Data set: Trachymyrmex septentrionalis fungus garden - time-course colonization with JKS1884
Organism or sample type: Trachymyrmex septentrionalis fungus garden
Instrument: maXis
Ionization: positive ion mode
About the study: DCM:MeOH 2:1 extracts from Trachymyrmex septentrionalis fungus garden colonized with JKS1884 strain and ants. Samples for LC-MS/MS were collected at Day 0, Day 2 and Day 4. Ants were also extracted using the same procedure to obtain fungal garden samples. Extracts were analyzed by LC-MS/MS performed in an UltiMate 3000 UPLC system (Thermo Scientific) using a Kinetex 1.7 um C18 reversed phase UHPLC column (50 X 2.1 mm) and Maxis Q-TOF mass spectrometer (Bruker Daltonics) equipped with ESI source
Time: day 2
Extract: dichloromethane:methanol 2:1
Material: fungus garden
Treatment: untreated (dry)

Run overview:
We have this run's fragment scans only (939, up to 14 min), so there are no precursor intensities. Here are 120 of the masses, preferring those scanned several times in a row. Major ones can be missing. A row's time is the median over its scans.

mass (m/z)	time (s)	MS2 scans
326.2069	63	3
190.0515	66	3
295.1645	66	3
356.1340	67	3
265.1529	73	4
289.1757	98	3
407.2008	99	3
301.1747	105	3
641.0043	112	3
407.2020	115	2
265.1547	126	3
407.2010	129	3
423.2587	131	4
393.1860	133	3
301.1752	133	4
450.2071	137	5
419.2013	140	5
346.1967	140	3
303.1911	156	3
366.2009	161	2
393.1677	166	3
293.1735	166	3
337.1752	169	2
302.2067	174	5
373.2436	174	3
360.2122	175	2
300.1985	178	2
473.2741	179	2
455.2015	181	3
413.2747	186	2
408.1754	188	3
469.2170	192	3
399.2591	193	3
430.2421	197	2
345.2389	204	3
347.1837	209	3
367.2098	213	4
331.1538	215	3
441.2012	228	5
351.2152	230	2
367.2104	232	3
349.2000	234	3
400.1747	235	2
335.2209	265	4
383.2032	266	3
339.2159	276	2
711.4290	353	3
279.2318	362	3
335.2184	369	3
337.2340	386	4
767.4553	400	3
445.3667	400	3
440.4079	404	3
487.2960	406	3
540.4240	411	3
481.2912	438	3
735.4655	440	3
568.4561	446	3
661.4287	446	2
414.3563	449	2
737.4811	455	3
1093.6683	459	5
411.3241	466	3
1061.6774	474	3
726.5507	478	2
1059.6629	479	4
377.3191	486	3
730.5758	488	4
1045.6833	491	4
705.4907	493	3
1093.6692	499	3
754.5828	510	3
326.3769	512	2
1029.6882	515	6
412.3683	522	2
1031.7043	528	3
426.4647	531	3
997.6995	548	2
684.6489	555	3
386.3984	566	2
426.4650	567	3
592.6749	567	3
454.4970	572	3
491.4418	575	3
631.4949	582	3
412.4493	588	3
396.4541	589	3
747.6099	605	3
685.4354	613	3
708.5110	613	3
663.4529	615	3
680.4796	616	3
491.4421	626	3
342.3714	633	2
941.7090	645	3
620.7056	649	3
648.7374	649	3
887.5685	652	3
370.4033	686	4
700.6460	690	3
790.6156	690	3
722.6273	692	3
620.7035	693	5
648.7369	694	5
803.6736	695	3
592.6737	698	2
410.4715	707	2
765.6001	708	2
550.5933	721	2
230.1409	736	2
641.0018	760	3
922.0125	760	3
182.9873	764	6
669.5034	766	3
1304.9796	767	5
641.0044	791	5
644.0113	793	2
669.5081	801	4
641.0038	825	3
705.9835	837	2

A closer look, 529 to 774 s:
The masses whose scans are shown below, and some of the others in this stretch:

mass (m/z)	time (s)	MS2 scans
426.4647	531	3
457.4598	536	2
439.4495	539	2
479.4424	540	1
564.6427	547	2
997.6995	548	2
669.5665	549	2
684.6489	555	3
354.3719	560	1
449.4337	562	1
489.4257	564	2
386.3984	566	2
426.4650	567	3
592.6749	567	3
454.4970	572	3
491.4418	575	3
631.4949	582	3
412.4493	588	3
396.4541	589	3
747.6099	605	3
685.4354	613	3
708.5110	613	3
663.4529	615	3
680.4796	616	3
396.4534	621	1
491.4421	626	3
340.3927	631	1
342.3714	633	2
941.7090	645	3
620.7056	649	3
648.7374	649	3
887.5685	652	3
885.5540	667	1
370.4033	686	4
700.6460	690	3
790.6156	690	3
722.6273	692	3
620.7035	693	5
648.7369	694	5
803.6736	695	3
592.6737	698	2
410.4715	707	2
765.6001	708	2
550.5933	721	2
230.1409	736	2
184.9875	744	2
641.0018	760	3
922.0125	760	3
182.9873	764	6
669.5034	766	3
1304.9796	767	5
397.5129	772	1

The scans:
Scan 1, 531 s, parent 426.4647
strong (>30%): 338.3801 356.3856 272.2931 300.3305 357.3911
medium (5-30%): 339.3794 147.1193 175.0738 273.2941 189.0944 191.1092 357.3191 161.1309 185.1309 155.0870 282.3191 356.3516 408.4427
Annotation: Ion formula probably C28H60NO+. A better scan would help confirm this.

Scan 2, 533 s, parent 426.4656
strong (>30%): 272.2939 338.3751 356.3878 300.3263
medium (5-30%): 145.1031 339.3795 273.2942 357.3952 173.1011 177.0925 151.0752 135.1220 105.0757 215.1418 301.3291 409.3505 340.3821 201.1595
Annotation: Ion formula probably C28H60NO+.

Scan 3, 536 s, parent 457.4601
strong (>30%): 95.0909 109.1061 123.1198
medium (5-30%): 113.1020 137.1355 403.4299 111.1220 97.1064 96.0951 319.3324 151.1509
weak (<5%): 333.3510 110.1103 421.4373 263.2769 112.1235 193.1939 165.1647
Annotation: C29H61O3+; most likely C29H60O3 as [M+H]+. No structure assigned. Much of the strong signal is not assigned to this ion.

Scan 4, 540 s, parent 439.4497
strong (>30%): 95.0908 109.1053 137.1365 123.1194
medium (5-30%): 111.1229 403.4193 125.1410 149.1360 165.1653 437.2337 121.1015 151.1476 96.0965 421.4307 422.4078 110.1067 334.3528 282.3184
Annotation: Comes out with scan 3, and together they fit one molecule, C29H60O3, as [M+H]+ there and [M+H-H2O]+ here. That would make the ion C29H59O2+.

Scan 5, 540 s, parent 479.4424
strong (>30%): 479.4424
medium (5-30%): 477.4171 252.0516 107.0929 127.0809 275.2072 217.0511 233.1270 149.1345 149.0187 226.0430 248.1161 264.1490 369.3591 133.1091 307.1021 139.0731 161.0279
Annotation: Comes out with scan 3, and together they fit one molecule, C29H60O3, as [M+H]+ there and [M+Na]+ here. That would make the ion C29H60NaO3+.

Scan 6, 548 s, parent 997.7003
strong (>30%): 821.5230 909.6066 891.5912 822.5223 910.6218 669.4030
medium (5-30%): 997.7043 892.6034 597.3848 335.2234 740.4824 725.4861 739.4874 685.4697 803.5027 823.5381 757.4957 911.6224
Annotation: Ion formula probably C61H99NaO7P+. This ion alone may not settle the call.

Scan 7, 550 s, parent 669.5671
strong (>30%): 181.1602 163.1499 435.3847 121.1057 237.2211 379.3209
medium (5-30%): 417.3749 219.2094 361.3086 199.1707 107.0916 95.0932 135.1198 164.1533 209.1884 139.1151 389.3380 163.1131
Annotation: Small ions: 163.1499 C12H19+, 163.1131 C11H15O+. Formula: undetermined. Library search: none.

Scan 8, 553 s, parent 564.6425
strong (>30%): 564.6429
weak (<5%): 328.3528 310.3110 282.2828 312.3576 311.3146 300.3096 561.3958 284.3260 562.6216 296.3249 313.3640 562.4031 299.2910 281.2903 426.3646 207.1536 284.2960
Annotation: Ion formula probably C39H82N+.

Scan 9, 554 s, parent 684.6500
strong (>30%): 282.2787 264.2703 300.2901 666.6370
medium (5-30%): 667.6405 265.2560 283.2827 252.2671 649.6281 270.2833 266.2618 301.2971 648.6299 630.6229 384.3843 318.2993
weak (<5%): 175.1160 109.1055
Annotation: Ion formula C42H86NO5+; adduct and structure open. A better scan would help confirm this.

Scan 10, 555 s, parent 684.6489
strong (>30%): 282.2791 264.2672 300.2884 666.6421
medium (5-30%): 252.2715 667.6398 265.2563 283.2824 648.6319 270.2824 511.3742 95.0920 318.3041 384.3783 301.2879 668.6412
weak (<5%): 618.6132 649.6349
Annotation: C42H86NO5+; most likely C42H85NO5 as [M+H]+. No structure assigned. A better scan would help confirm this. Estimated probability 0.91.
Assigned peaks:
  666.6421: C42H84NO4+ loss of H2O
  648.6319: C42H82NO3+ loss of 2 H2O
  318.3041: C18H40NO3+
  282.2791: C18H36NO+
  270.2824: C17H36NO+
  252.2715: C17H34N+

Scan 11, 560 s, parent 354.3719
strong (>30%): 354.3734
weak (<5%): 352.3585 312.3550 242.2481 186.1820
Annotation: C23H48NO+; most likely C23H47NO as [M+H]+. No structure assigned.

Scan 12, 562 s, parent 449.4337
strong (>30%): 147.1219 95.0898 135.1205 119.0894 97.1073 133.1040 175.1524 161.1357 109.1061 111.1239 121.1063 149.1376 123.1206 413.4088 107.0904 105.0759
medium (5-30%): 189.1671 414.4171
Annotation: Ion formula probably C30H57O2+. This ion alone may not settle the call. Much of the strong signal is not assigned to this ion.

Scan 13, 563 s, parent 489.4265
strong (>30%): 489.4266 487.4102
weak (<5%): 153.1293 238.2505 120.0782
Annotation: Ion formula probably C30H58NaO3+. This ion alone may not settle the call.

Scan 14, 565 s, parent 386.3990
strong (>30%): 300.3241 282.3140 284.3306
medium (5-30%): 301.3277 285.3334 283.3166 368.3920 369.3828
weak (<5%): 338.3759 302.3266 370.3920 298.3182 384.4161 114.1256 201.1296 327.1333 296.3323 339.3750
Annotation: Ion formula probably C24H52NO2+. This ion alone may not settle the call.

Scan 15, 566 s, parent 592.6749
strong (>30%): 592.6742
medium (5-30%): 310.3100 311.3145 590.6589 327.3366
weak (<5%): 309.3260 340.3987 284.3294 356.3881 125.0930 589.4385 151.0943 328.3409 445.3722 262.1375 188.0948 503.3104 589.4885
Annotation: Ion formula probably C41H86N+.

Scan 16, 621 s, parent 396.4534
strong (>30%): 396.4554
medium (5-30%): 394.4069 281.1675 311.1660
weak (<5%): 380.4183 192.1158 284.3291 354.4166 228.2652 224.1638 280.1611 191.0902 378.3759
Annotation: Ion formula probably C27H58N+. A better scan would help confirm this.

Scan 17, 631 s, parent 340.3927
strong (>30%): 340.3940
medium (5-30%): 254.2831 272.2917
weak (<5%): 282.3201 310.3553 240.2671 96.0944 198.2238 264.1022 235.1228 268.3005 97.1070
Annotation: Ion formula probably C23H50N+. A better scan would help confirm this.

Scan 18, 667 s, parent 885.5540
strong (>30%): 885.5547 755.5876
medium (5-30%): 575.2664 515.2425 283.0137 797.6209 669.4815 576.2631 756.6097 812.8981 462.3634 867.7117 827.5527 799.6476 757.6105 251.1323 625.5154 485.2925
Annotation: Ion formula probably C55H73N4O6+. This ion alone may not settle the call. Estimated probability 0.57.
Assigned peaks:
  885.5547: C55H73N4O6+ precursor
  827.5527: C53H71N4O4+ loss of C2H2O2
  576.2631: C36H36N2O5+•
  575.2664: C35H35N4O4+
  515.2425: C32H35O6+
  462.3634: C31H46N2O+•
  251.1323: C17H17NO+•

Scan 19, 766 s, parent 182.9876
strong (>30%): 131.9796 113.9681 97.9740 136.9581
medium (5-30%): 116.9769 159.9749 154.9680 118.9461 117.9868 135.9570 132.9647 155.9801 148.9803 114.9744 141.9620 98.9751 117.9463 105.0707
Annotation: Likely inorganic or metal-containing ion. Estimated probability 0.80.

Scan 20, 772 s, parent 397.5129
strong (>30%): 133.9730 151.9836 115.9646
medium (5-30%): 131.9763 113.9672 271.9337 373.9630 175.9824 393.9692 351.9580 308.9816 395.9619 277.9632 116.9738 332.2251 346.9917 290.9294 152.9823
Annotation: Likely inorganic or metal-containing ion. Estimated probability 0.80.

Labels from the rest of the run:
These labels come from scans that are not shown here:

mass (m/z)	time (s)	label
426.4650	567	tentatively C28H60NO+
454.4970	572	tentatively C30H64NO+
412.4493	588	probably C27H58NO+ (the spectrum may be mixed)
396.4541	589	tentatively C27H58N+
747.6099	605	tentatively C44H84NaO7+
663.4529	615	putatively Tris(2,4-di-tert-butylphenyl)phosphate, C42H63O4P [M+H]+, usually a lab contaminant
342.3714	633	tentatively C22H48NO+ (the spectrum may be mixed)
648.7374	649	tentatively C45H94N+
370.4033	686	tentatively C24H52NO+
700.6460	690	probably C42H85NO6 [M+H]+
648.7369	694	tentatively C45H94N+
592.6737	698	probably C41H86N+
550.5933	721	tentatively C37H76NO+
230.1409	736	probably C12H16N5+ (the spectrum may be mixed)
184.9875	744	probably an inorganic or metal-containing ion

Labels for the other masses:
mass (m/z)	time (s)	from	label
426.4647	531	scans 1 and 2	tentatively C28H60NO+
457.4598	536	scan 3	probably C29H60O3 [M+H]+ (the spectrum may be mixed)
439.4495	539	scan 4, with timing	probably [M+H-H2O]+ of the molecule that gives 457.4598 (C29H60O3)
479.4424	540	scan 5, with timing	probably [M+Na]+ of the molecule that gives 457.4598 (C29H60O3)
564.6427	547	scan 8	tentatively C39H82N+
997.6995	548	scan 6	tentatively C61H99NaO7P+
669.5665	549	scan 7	no label
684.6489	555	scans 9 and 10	probably C42H85NO5 [M+H]+
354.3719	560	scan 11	probably C23H47NO [M+H]+
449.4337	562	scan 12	tentatively C30H57O2+ (the spectrum may be mixed)
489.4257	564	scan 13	tentatively C30H58NaO3+
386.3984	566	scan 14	tentatively C24H52NO2+
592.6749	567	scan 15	tentatively C41H86N+
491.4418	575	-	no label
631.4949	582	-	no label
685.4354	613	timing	probably [M+Na]+ of the molecule that gives 663.4529 (putatively Tris(2,4-di-tert-butylphenyl)phosphate), usually a lab contaminant
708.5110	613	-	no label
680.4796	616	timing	probably [M+NH4]+ of the molecule that gives 663.4529 (putatively Tris(2,4-di-tert-butylphenyl)phosphate), usually a lab contaminant
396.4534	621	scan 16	tentatively C27H58N+
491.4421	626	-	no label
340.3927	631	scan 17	tentatively C23H50N+
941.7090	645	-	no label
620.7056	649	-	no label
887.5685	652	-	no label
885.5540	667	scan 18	tentatively C55H73N4O6+
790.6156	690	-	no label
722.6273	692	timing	probably [M+Na]+ of the molecule that gives 700.6460 (C42H85NO6)
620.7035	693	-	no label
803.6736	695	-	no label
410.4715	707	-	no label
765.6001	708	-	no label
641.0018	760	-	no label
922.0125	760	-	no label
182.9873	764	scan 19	probably an inorganic or metal-containing ion
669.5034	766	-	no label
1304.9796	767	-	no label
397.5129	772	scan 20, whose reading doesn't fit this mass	no label

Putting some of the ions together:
- At 536 s, 3 masses probably come from one molecule, C29H60O3: 457.4598 [M+H]+, 479.4424 [M+Na]+ and 439.4495 [M+H-H2O]+.
- At 615 s, 3 masses probably come from one molecule, putatively Tris(2,4-di-tert-butylphenyl)phosphate (C42H63O4P), usually a lab contaminant: 663.4529 [M+H]+, 685.4354 [M+Na]+ and 680.4796 [M+NH4]+.
- At 690 s, 2 masses probably come from one molecule, C42H85NO6: 700.6460 [M+H]+ and 722.6273 [M+Na]+.